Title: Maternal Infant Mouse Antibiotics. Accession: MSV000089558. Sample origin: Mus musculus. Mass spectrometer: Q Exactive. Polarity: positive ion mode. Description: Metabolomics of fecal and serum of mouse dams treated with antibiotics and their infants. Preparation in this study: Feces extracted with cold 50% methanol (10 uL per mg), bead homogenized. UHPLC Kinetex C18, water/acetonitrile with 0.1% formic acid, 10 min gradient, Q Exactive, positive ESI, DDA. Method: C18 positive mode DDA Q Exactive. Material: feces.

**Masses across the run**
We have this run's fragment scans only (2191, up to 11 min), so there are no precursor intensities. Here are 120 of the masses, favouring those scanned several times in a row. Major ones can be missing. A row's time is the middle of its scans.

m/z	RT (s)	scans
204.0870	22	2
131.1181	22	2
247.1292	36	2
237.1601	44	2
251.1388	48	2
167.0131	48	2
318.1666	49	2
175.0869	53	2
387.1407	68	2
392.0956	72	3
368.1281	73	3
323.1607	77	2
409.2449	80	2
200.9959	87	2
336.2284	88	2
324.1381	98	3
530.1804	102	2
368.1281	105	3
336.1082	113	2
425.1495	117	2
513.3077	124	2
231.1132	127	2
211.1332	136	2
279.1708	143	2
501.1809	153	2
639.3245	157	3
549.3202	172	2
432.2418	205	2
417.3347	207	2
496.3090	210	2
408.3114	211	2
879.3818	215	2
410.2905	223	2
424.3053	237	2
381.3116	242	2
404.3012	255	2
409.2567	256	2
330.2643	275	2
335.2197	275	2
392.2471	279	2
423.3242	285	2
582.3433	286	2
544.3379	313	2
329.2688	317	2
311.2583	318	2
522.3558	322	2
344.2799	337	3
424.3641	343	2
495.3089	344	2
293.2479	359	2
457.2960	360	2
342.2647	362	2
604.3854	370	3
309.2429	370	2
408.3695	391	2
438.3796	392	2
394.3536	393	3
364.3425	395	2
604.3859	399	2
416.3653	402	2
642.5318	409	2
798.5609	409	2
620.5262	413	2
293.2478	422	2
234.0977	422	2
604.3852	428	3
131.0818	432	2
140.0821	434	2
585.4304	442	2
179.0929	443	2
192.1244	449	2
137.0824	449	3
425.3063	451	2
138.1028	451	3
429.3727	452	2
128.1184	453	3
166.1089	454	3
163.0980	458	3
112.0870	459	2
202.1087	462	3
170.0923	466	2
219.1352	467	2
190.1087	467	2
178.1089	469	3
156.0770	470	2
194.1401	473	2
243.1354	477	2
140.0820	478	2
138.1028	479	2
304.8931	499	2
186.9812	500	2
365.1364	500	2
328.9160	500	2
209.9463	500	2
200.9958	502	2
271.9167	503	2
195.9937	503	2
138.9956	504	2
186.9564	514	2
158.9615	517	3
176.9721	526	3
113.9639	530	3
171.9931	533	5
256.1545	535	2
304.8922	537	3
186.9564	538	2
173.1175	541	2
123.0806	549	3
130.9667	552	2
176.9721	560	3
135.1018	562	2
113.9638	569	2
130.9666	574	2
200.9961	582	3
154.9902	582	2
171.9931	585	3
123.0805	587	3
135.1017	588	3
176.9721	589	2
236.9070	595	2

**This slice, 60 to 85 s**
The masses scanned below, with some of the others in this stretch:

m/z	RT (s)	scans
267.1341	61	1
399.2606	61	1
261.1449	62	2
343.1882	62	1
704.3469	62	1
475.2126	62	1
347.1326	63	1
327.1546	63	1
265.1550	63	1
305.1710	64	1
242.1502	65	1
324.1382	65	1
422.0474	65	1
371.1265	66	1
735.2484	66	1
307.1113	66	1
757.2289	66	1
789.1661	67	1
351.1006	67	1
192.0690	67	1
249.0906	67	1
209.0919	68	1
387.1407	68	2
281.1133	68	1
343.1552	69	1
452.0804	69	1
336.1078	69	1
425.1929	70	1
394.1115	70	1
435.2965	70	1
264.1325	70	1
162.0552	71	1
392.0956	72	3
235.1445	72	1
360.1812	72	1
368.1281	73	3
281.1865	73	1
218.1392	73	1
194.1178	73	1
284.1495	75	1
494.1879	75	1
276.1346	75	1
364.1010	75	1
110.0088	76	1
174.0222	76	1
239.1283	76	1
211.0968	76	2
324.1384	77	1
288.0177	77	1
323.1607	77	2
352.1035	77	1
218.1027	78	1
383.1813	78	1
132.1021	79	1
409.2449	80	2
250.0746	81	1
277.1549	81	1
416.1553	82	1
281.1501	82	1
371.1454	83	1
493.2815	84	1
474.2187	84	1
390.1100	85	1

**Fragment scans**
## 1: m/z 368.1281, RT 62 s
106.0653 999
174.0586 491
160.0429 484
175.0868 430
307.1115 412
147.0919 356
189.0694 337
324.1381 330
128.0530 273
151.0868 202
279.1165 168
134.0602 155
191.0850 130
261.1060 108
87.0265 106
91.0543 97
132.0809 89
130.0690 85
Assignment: [M+H]+ of C16H21N3O5S; a weak lead is CC1(C)SC(C(NC(=O)C(N)c2ccccc2)C(=O)O)NC1C(=O)O or something close to it. Confidence 0.60. Likely class: Carboxylic acids and derivatives.
Peaks:
  m/z 87.0265 C4H7S+
  m/z 91.0543 C7H7+
  m/z 106.0653 C7H8N+
  m/z 128.0530 C6H10NS+
  m/z 130.0690 C6H12NS+
  m/z 132.0809 C9H10N+
  m/z 134.0602 C8H8NO+
  m/z 147.0919 C9H11N2+
  m/z 151.0868 C8H11N2O+
  m/z 160.0429 C6H10NO2S+
  m/z 174.0586 C7H12NO2S+ (C9H10N2O3 lost)
  m/z 175.0868 C10H11N2O+ (C6H11NO4S lost)
  m/z 261.1060 C14H17N2OS+ (C2H5NO4 lost)
  m/z 279.1165 C14H19N2O2S+ (C2H3NO3 lost)
  m/z 307.1115 C15H19N2O3S+ (CH3NO2 lost)
  m/z 324.1381 C15H22N3O3S+ (CO2 lost)

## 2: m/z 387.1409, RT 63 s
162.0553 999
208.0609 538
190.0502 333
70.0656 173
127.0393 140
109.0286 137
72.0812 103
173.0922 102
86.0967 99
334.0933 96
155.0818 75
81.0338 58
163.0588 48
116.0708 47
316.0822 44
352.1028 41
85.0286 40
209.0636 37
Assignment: Ion C16H23N2O9+, likely [M+NH4]+ of C16H19NO9; structure open. Confidence 0.96.
Peaks:
  m/z 70.0656 C4H8N+
  m/z 72.0812 C4H10N+
  m/z 81.0338 C5H5O+
  m/z 86.0967 C5H12N+
  m/z 109.0286 C6H5O2+
  m/z 116.0708 C5H10NO2+
  m/z 127.0393 C6H7O3+
  m/z 155.0818 C7H11N2O2+
  m/z 162.0553 C9H8NO2+
  m/z 173.0922 C7H13N2O3+
  m/z 190.0502 C10H8NO3+ (C6H15NO6 lost)
  m/z 208.0609 C10H10NO4+ (C6H13NO5 lost)
  m/z 316.0822 C16H14NO6+
  m/z 334.0933 C16H16NO7+ (2 H2O + NH3 lost)
  m/z 352.1028 C16H18NO8+ (H2O + NH3 lost)

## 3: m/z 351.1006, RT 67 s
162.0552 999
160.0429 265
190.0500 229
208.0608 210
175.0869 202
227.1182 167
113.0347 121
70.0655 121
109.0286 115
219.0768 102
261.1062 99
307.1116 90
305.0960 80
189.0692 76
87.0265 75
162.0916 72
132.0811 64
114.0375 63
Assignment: Low-mass fragments fit 132.0811 C9H10N+, 113.0347 C4H5N2O2+, 109.0286 C6H5O2+, 70.0655 C4H8N+. Ranked ion formulas (unconfirmed): C16H19N2O5S+, score 0.35.

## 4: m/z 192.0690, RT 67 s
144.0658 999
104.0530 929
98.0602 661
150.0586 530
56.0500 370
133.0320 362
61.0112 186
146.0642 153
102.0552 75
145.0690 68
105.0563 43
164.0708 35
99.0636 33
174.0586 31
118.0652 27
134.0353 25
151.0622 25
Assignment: Neutral formula C7H13NO3S ([M+H]+); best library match N-acetyl-dl-methionine, SMILES CSCCC(NC(C)=O)C(=O)O. The spectrum does not separate it from CCCC(=O)NC(CS)C(=O)O.
Peaks:
  m/z 56.0500 C3H6N+ (C4H8O3S lost)
  m/z 61.0112 C2H5S+ (C5H9NO3 lost)
  m/z 98.0602 C5H8NO+ (C2H6O2S lost)
  m/z 102.0552 C4H8NO2+ (C3H6OS lost)
  m/z 104.0530 C4H10NS+ (C3H4O3 lost)
  m/z 133.0320 C5H9O2S+ (C2H5NO lost)
  m/z 144.0658 C6H10NO3+ (CH4S lost)
  m/z 146.0642 C6H12NOS+ (CH2O2 lost)
  m/z 150.0586 C5H12NO2S+ (C2H2O lost)
  m/z 174.0586 C7H12NO2S+ (H2O lost)

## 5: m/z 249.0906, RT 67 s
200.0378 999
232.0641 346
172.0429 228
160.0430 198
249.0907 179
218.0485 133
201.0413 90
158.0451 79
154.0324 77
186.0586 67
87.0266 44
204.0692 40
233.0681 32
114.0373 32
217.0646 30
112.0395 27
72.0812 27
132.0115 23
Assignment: Ion formula C9H17N2O4S+; adduct and structure open. Confidence 0.99.
Peaks:
  m/z 87.0266 C4H7S+ (C5H10N2O4 lost)
  m/z 154.0324 C7H8NOS+
  m/z 158.0451 C6H8NO4+ (C3H9NS lost)
  m/z 160.0430 C6H10NO2S+ (C3H7NO2 lost)
  m/z 172.0429 C7H10NO2S+ (C2H7NO2 lost)
  m/z 186.0586 C8H12NO2S+ (CH5NO2 lost)
  m/z 200.0378 C8H10NO3S+
  m/z 204.0692 C8H14NO3S+ (CH3NO lost)
  m/z 218.0485 C8H12NO4S+ (CH5N lost)
  m/z 232.0641 C9H14NO4S+ (NH3 lost)
  m/z 249.0907 C9H17N2O4S+ (precursor)

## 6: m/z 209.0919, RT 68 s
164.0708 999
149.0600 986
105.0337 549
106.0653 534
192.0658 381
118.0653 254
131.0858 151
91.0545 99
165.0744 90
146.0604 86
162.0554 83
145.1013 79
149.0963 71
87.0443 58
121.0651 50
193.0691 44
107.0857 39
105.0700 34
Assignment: Best ion formula, uncertain: C10H13N2O3+. Confidence 0.53.
Peaks:
  m/z 87.0443 C4H7O2+ (C6H6N2O lost)
  m/z 91.0545 C7H7+ (C3H6N2O3 lost)
  m/z 105.0337 C7H5O+ (C3H8N2O2 lost)
  m/z 106.0653 C7H8N+ (C3H5NO3 lost)
  m/z 118.0653 C8H8N+ (C2H5NO3 lost)
  m/z 121.0651 C8H9O+ (C2H4N2O2 lost)
  m/z 146.0604 C9H8NO+ (CH5NO2 lost)
  m/z 149.0600 C9H9O2+ (CH4N2O lost)
  m/z 162.0554 C9H8NO2+ (CH5NO lost)
  m/z 164.0708 C9H10NO2+ (CH3NO lost)
  m/z 192.0658 C10H10NO3+ (NH3 lost)

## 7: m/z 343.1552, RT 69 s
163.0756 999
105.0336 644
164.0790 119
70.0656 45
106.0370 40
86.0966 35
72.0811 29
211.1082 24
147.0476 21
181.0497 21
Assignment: Tentatively Di(propylene glycol) dibenzoate, CC(COCC(C)OC(=O)c1ccccc1)OC(=O)c1ccccc1 (C20H22O5, [M+H]+). Confidence 0.60. Likely class: Benzene and substituted derivatives.
Candidates for C20H22O5 [M+H]+, with the chance of each:
  60% Di(propylene glycol) dibenzoate, CC(COCC(C)OC(=O)c1ccccc1)OC(=O)c1ccccc1
  11% 2-(2-benzoyloxypropoxy)propyl benzoate, CC(COC(=O)c1ccccc1)OCC(C)OC(=O)c1ccccc1
  10% 3-(3-benzoyloxypropoxy)propyl benzoate, O=C(OCCCOCCCOC(=O)c1ccccc1)c1ccccc1
  9% 2-(1-benzoyloxypropan-2-yloxy)propyl benzoate, CC(COC(=O)c1ccccc1)OC(C)COC(=O)c1ccccc1
  10% not listed
Peaks:
  m/z 105.0336 C7H5O+
  m/z 163.0756 C10H11O2+ (C10H12O3 lost)

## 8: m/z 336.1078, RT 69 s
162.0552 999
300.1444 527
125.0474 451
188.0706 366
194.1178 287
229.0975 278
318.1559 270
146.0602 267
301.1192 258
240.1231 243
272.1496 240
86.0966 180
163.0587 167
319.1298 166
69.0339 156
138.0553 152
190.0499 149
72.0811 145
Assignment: Best ion formula, uncertain: C16H18NO7+. Confidence 0.55.
Peaks:
  m/z 69.0339 C4H5O+
  m/z 72.0811 C4H10N+
  m/z 86.0966 C5H12N+
  m/z 125.0474 C6H7NO2+•
  m/z 138.0553 C7H8NO2+ (C9H10O5 lost)
  m/z 146.0602 C9H8NO+ (C7H10O6 lost)
  m/z 162.0552 C9H8NO2+ (C7H10O5 lost)
  m/z 188.0706 C11H10NO2+ (C5H8O5 lost)
  m/z 190.0499 C10H8NO3+ (C6H10O4 lost)

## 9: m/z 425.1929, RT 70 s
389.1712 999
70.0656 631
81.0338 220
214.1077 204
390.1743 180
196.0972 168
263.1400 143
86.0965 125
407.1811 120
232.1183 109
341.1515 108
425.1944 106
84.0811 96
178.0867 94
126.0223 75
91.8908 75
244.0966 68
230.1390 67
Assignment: Ion C20H29N2O8+, likely [M+H]+ of C20H28N2O8; structure open. Confidence 0.96.
Candidates for C20H28N2O8 [M+H]+, with the chance of each:
  10% O=C(O)C(Cc1ccccc1)NC(=O)C1CCCN1CC(=O)C(O)C(O)C(O)CO (in silico)
  9% O=C(O)C(Cc1ccccc1)NC(=O)C1CCCN1CC1(O)OC(CO)C(O)C1O (in silico)
  81% not listed
Peaks:
  m/z 70.0656 C4H8N+
  m/z 81.0338 C5H5O+
  m/z 84.0811 C5H10N+
  m/z 86.0965 C5H12N+
  m/z 178.0867 C10H12NO2+
  m/z 196.0972 C10H14NO3+
  m/z 214.1077 C10H16NO4+
  m/z 230.1390 C11H20NO4+ (C9H9NO4 lost)
  m/z 232.1183 C10H18NO5+ (C10H11NO3 lost)
  m/z 244.0966 C14H14NO3+ (C6H15NO5 lost)
  m/z 263.1400 C14H19N2O3+ (C6H10O5 lost)
  m/z 389.1712 C20H25N2O6+ (2 H2O lost)
  m/z 407.1811 C20H27N2O7+ (H2O lost)
  m/z 425.1944 C20H29N2O8+ (precursor)

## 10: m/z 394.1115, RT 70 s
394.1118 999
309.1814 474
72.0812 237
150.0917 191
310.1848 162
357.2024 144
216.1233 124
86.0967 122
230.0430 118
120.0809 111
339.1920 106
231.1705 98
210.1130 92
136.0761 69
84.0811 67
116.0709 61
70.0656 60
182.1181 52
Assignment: Low-mass fragments fit 150.0917 C9H12NO+, 136.0761 C8H10NO+, 120.0809 C8H10N+, 116.0709 C5H10NO2+, 86.0967 C5H12N+, 84.0811 C5H10N+, 72.0812 C4H10N+, 70.0656 C4H8N+. Commonly read as 120.0809 (phenylalanine immonium), 86.0967 (leucine or isoleucine immonium), though other structures fit.

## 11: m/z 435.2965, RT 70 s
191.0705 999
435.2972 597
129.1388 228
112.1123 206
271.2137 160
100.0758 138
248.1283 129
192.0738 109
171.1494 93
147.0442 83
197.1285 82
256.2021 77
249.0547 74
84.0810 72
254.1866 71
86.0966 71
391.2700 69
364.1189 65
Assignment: Low-mass fragments fit 171.1494 C9H19N2O+, 129.1388 C7H17N2+, 112.1123 C7H14N+, 100.0758 C5H10NO+, 86.0966 C5H12N+, 84.0810 C5H10N+. Ranked ion formulas (unconfirmed): C23H39N4O4+, score 0.11.

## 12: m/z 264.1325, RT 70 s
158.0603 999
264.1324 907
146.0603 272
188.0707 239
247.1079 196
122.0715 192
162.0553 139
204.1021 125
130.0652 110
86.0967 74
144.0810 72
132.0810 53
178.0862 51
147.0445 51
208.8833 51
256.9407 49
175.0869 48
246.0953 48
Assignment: Ion C11H19N3NaO3+, likely [M+Na]+ of C11H19N3O3; structure open. This ion alone may not settle the call. Confidence 0.76.
Peaks:
  m/z 86.0967 C5H12N+ (C6H7N2NaO3 lost)
  m/z 122.0715 C6H8N3+ (C5H11NaO3 lost)
  m/z 130.0652 C9H8N+
  m/z 132.0810 C9H10N+
  m/z 144.0810 C10H10N+
  m/z 146.0603 C9H8NO+
  m/z 147.0445 C9H7O2+
  m/z 158.0603 C10H8NO+
  m/z 162.0553 C9H8NO2+
  m/z 175.0869 C10H11N2O+
  m/z 178.0862 C10H12NO2+
  m/z 264.1324 C11H19N3NaO3+ (precursor)

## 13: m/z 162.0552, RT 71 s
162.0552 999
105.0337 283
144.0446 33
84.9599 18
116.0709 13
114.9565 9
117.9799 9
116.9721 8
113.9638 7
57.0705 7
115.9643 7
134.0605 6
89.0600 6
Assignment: Ion formula C9H8NO2+; adduct and structure open. Confidence 1.00.
Peaks:
  m/z 105.0337 C7H5O+ (C2H3NO lost)
  m/z 144.0446 C9H6NO+ (H2O lost)
  m/z 162.0552 C9H8NO2+ (precursor)

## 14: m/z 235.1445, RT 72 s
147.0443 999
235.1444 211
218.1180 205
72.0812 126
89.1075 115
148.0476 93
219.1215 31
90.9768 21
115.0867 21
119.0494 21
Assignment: Formula C13H18N2O2, ion [M+H]+. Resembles Coumaroyl putrescin (NCCCCNC(=O)C=Cc1ccc(O)cc1) but not peak for peak; possibly an isomer.
Peaks:
  m/z 89.1075 C4H13N2+ (C9H6O2 lost)
  m/z 119.0494 C8H7O+ (C5H12N2O lost)
  m/z 147.0443 C9H7O2+ (C4H12N2 lost)
  m/z 218.1180 C13H16NO2+ (NH3 lost)
  m/z 235.1444 C13H19N2O2+ (precursor)

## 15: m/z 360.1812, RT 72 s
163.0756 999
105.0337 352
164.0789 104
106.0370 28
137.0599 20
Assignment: Tentatively Di(propylene glycol) dibenzoate, CC(COCC(C)OC(=O)c1ccccc1)OC(=O)c1ccccc1 (C20H22O5, [M+NH4]+). Confidence 0.63.
Candidates for C20H22O5 [M+NH4]+, with the chance of each:
  63% Di(propylene glycol) dibenzoate, CC(COCC(C)OC(=O)c1ccccc1)OC(=O)c1ccccc1
  14% 2-(2-benzoyloxypropoxy)propyl benzoate, CC(COC(=O)c1ccccc1)OCC(C)OC(=O)c1ccccc1
  6% 2-(1-benzoyloxypropan-2-yloxy)propyl benzoate, CC(COC(=O)c1ccccc1)OC(C)COC(=O)c1ccccc1
  4% 3-(3-benzoyloxypropoxy)propyl benzoate, O=C(OCCCOCCCOC(=O)c1ccccc1)c1ccccc1
  13% not listed
Peaks:
  m/z 105.0337 C7H5O+
  m/z 163.0756 C10H11O2+ (C10H15NO3 lost)

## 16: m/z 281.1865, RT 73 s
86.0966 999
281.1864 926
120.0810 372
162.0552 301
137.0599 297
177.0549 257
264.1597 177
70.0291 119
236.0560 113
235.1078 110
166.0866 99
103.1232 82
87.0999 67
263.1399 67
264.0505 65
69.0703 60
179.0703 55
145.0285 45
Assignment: Ion C15H25N2O3+, likely [M+H]+ of C15H24N2O3; structure open. Confidence 0.95.
Candidates for C15H24N2O3 [M+H]+, with the chance of each:
  19% COc1cc(CCC(=O)NCCCCCN)ccc1O (in silico)
  81% not listed
Peaks:
  m/z 69.0703 C5H9+
  m/z 70.0291 C3H4NO+
  m/z 86.0966 C5H12N+ (C10H13NO3 lost)
  m/z 103.1232 C5H15N2+ (C10H10O3 lost)
  m/z 120.0810 C8H10N+ (C7H15NO3 lost)
  m/z 137.0599 C8H9O2+ (C7H16N2O lost)
  m/z 145.0285 C9H5O2+
  m/z 166.0866 C9H12NO2+ (C6H13NO lost)
  m/z 179.0703 C10H11O3+ (C5H14N2 lost)
  m/z 264.1597 C15H22NO3+ (NH3 lost)
  m/z 281.1864 C15H25N2O3+ (precursor)

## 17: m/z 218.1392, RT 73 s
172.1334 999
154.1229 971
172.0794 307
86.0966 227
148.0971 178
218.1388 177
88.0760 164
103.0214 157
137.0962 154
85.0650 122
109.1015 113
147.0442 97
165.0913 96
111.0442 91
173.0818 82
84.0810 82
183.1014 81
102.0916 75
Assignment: Ion formula C10H20NO4+; adduct and structure open. Confidence 1.00.
Peaks:
  m/z 84.0810 C5H10N+ (C5H10O4 lost)
  m/z 85.0650 C5H9O+ (C5H11NO3 lost)
  m/z 86.0966 C5H12N+ (C5H8O4 lost)
  m/z 88.0760 C4H10NO+ (C6H10O3 lost)
  m/z 102.0916 C5H12NO+ (C5H8O3 lost)
  m/z 109.1015 C8H13+ (C2H7NO4 lost)
  m/z 111.0442 C6H7O2+
  m/z 137.0962 C9H13O+
  m/z 148.0971 C6H14NO3+ (C4H6O lost)
  m/z 154.1229 C9H16NO+ (CH2O2 + H2O lost)
  m/z 165.0913 C10H13O2+ (2 H2O + NH3 lost)
  m/z 172.1334 C9H18NO2+ (CH2O2 lost)
  m/z 183.1014 C10H15O3+ (H2O + NH3 lost)
  m/z 218.1388 C10H20NO4+ (precursor)

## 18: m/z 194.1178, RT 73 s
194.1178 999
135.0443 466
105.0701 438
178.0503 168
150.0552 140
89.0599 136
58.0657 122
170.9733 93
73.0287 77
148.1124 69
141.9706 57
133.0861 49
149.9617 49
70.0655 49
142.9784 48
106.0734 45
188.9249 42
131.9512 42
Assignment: Ion C11H16NO2+, likely [M+H]+ of C11H15NO2; structure open. Confidence 0.88.
Candidates for C11H15NO2 [M+H]+, with the chance of each:
  13% 3,4-Methylenedioxy-N-methylamphetamine (MDMA), CNC(C)Cc1ccc2c(c1)OCO2
  3% 1,3-Benzodioxolylbutanamine, CCC(N)Cc1ccc2c(c1)OCO2
  3% 2-(2-phenylethylamino)propanoic acid, CC(NCCc1ccccc1)C(=O)O
  81% not listed
Peaks:
  m/z 58.0657 C3H8N+ (C8H8O2 lost)
  m/z 70.0655 C4H8N+ (C7H8O2 lost)
  m/z 73.0287 C3H5O2+ (C8H11N lost)
  m/z 105.0701 C8H9+ (C3H7NO2 lost)
  m/z 135.0443 C8H7O2+ (C3H9N lost)
  m/z 148.1124 C10H14N+ (CH2O2 lost)
  m/z 150.0552 C8H8NO2+ (C3H8 lost)
  m/z 194.1178 C11H16NO2+ (precursor)

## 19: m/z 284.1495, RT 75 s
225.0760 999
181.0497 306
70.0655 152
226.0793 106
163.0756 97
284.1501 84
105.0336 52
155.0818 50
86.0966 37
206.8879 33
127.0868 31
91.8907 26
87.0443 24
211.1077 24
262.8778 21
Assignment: Ion C14H22NO5+, likely [M]+ of C14H22NO5; structure open. Confidence 0.94.
Candidates for C14H22NO5 [M]+, with the chance of each:
  21% COc1cc(C(=O)OCC[N+](C)(C)C)cc(OC)c1O (in silico)
  79% not listed
Peaks:
  m/z 70.0655 C4H8N+
  m/z 105.0336 C7H5O+ (C7H17NO4 lost)
  m/z 163.0756 C10H11O2+ (C4H11NO3 lost)
  m/z 181.0497 C9H9O4+ (C5H13NO lost)
  m/z 225.0760 C11H13O5+ (C3H9N lost)
  m/z 284.1501 C14H22NO5+ (precursor)

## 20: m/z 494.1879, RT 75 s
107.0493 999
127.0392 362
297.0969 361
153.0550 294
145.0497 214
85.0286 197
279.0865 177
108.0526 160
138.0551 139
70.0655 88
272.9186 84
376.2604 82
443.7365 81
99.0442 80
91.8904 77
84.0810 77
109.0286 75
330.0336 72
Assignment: Ion formula C20H32NO13+; adduct and structure open. Confidence 1.00. Likely class: Organooxygen compounds.
Peaks:
  m/z 85.0286 C4H5O2+
  m/z 99.0442 C5H7O2+
  m/z 107.0493 C7H7O+
  m/z 109.0286 C6H5O2+
  m/z 127.0392 C6H7O3+
  m/z 145.0497 C6H9O4+
  m/z 153.0550 C8H9O3+
  m/z 297.0969 C14H17O7+ (C6H15NO6 lost)

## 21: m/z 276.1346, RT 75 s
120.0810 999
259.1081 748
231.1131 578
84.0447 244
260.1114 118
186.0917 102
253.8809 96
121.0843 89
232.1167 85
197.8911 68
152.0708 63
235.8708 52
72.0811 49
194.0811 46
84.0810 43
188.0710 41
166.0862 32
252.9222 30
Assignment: Ion formula C14H18N3O3+; adduct and structure open. Confidence 1.00.
Peaks:
  m/z 72.0811 C4H10N+
  m/z 84.0447 C4H6NO+ (C10H12N2O2 lost)
  m/z 84.0810 C5H10N+ (C9H8N2O3 lost)
  m/z 120.0810 C8H10N+ (C6H8N2O3 lost)
  m/z 152.0708 C8H10NO2+ (C6H8N2O lost)
  m/z 186.0917 C12H12NO+ (C2H6N2O2 lost)
  m/z 188.0710 C11H10NO2+ (C3H8N2O lost)
  m/z 194.0811 C10H12NO3+ (C4H6N2 lost)
  m/z 231.1131 C13H15N2O2+ (CH3NO lost)
  m/z 259.1081 C14H15N2O3+ (NH3 lost)

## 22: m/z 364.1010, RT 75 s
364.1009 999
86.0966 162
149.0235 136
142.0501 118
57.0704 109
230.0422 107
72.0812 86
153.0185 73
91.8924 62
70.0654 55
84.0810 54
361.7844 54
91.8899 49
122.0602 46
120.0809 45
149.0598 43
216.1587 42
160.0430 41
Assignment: Low-mass fragments fit 142.0501 C6H8NO3+, 122.0602 C7H8NO+, 120.0809 C8H10N+, 86.0966 C5H12N+, 84.0810 C5H10N+, 72.0812 C4H10N+, 70.0654 C4H8N+, 57.0704 C4H9+. Commonly read as 120.0809 (phenylalanine immonium), 86.0966 (leucine or isoleucine immonium), 84.0810 (lysine or pipecolate immonium), though other structures fit. Ranked ion formulas (unconfirmed): C15H19NNaO8+, score 0.15.

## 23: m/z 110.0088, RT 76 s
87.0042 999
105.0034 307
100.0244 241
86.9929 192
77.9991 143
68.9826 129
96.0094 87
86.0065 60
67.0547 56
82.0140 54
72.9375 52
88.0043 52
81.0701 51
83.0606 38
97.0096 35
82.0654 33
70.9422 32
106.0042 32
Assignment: Probably not a sample metabolite as such: magnesium adduct ion, MgC3H4NO2+. Confidence 0.94.

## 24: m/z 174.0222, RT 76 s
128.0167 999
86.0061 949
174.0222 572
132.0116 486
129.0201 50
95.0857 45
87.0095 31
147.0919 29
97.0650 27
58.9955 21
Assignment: Ion C6H8NO3S+, likely [M+H]+ of C6H7NO3S; structure open. Confidence 0.77.
Candidates for C6H7NO3S [M+H]+, with the chance of each:
  21% CC(=O)C1=NC(C(=O)O)CS1 (in silico)
  7% 7-oxo-4-thia-1-azabicyclo[3.2.0]heptane-2-carboxylic acid, O=C(O)C1CSC2CC(=O)N21
  72% not listed
Peaks:
  m/z 86.0061 C3H4NS+ (C3H4O3 lost)
  m/z 128.0167 C5H6NOS+ (CH2O2 lost)
  m/z 132.0116 C4H6NO2S+ (C2H2O lost)
  m/z 174.0222 C6H8NO3S+ (precursor)

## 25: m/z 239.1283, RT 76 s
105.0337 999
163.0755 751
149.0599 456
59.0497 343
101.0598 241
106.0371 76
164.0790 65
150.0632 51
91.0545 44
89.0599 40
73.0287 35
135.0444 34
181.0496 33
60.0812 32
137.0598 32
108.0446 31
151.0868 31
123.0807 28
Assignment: Ion C13H19O4+, likely [M+H]+ of C13H18O4; structure open. Confidence 0.70.
Peaks:
  m/z 59.0497 C3H7O+ (C10H12O3 lost)
  m/z 89.0599 C4H9O2+ (C9H10O2 lost)
  m/z 91.0545 C7H7+ (C6H12O4 lost)
  m/z 101.0598 C5H9O2+ (C8H10O2 lost)
  m/z 105.0337 C7H5O+ (C6H14O3 lost)
  m/z 149.0599 C9H9O2+ (C4H10O2 lost)
  m/z 163.0755 C10H11O2+ (C3H8O2 lost)

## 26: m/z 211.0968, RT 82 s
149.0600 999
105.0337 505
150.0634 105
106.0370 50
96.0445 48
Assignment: Ion C11H15O4+, likely [M+H]+ of C11H14O4; structure open. Confidence 0.99. Likely class: Benzene and substituted derivatives.
Candidates for C11H14O4 [M+H]+, with the chance of each:
  57% 2-(2-Hydroxyethoxy)ethyl benzoate, O=C(OCCOCCO)c1ccccc1
  43% not listed
Peaks:
  m/z 105.0337 C7H5O+ (C4H10O3 lost)
  m/z 149.0600 C9H9O2+ (C2H6O2 lost)

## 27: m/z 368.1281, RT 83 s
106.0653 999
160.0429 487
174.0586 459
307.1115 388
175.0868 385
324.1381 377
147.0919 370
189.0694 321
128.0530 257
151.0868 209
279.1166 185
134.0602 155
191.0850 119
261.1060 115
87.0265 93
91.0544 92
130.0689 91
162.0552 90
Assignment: [M+H]+ of C16H21N3O5S; a weak lead is CC1(C)SC(C(NC(=O)C(N)c2ccccc2)C(=O)O)NC1C(=O)O or something close to it. Confidence 0.60. Likely class: Carboxylic acids and derivatives.
Peaks:
  m/z 87.0265 C4H7S+
  m/z 91.0544 C7H7+
  m/z 106.0653 C7H8N+
  m/z 128.0530 C6H10NS+
  m/z 130.0689 C6H12NS+
  m/z 134.0602 C8H8NO+
  m/z 147.0919 C9H11N2+
  m/z 151.0868 C8H11N2O+
  m/z 160.0429 C6H10NO2S+
  m/z 162.0552 C9H8NO2+
  m/z 174.0586 C7H12NO2S+ (C9H10N2O3 lost)
  m/z 175.0868 C10H11N2O+ (C6H11NO4S lost)
  m/z 261.1060 C14H17N2OS+ (C2H5NO4 lost)
  m/z 279.1166 C14H19N2O2S+ (C2H3NO3 lost)
  m/z 307.1115 C15H19N2O3S+ (CH3NO2 lost)
  m/z 324.1381 C15H22N3O3S+ (CO2 lost)

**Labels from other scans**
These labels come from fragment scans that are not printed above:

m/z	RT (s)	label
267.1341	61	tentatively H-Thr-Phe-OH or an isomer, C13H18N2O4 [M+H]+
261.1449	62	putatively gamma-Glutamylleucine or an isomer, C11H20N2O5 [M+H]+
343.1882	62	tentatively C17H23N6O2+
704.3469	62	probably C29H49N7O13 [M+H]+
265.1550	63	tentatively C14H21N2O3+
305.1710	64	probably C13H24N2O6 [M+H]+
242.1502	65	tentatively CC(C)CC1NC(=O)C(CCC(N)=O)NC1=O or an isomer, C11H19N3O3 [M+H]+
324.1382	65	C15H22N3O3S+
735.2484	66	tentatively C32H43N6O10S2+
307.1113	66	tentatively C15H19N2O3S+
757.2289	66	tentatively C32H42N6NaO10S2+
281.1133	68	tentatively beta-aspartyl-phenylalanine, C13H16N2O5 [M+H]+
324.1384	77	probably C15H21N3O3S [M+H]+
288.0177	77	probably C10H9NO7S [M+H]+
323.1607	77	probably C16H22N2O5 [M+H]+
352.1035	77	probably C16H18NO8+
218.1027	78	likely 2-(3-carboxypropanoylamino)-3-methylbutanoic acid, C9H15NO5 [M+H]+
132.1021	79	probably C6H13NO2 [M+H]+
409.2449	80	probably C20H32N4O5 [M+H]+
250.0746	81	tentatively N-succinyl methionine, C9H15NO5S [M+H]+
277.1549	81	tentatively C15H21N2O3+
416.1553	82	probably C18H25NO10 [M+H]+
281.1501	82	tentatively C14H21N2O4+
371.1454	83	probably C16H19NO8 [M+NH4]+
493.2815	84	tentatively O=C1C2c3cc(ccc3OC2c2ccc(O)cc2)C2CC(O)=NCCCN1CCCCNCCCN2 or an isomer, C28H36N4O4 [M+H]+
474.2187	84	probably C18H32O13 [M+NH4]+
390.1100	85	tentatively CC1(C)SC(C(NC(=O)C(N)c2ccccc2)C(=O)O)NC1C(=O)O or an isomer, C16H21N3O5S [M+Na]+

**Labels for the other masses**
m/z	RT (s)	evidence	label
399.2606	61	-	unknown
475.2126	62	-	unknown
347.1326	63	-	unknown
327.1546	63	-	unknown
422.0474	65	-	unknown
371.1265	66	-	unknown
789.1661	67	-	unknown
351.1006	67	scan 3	unknown
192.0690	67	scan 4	putatively N-acetyl-dl-methionine or an isomer, C7H13NO3S [M+H]+
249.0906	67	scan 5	C9H17N2O4S+
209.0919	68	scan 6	tentatively C10H13N2O3+
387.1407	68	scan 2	probably C16H19NO9 [M+NH4]+
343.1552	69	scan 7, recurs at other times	tentatively Di(propylene glycol) dibenzoate, C20H22O5 [M+H]+, usually a lab contaminant (perhaps background, or a peak's tail)
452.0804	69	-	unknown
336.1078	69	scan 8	tentatively C16H18NO7+
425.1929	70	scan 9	probably C20H28N2O8 [M+H]+
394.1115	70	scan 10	unknown
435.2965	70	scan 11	unknown
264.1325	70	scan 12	probably C11H19N3O3 [M+Na]+
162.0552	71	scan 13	C9H8NO2+
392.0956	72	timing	probably [M+Na]+ of the molecule that gives 387.1407 (C16H19NO9)
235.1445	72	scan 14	tentatively Coumaroyl putrescin or an isomer, C13H18N2O2 [M+H]+
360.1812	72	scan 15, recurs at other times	tentatively Di(propylene glycol) dibenzoate, C20H22O5 [M+NH4]+, usually a lab contaminant (perhaps background, or a peak's tail)
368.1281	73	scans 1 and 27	tentatively CC1(C)SC(C(NC(=O)C(N)c2ccccc2)C(=O)O)NC1C(=O)O or an isomer, C16H21N3O5S [M+H]+
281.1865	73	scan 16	probably C15H24N2O3 [M+H]+
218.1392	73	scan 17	C10H20NO4+
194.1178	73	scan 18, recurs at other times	probably C11H15NO2 [M+H]+ (perhaps background, or a peak's tail)
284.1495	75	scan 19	probably C14H22NO5 [M]+
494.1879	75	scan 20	C20H32NO13+
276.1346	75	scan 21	C14H18N3O3+
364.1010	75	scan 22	unknown
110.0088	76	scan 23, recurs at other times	probably a magnesium adduct ion (perhaps background, or a peak's tail)
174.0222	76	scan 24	probably C6H7NO3S [M+H]+
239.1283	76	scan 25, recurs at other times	probably C13H18O4 [M+H]+ (perhaps background, or a peak's tail)
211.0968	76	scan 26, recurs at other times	probably C11H14O4 [M+H]+ (perhaps background, or a peak's tail)
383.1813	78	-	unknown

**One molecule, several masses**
- At 68 s, 2 masses probably come from one molecule, C16H19NO9: 387.1407 [M+NH4]+ and 392.0956 [M+Na]+.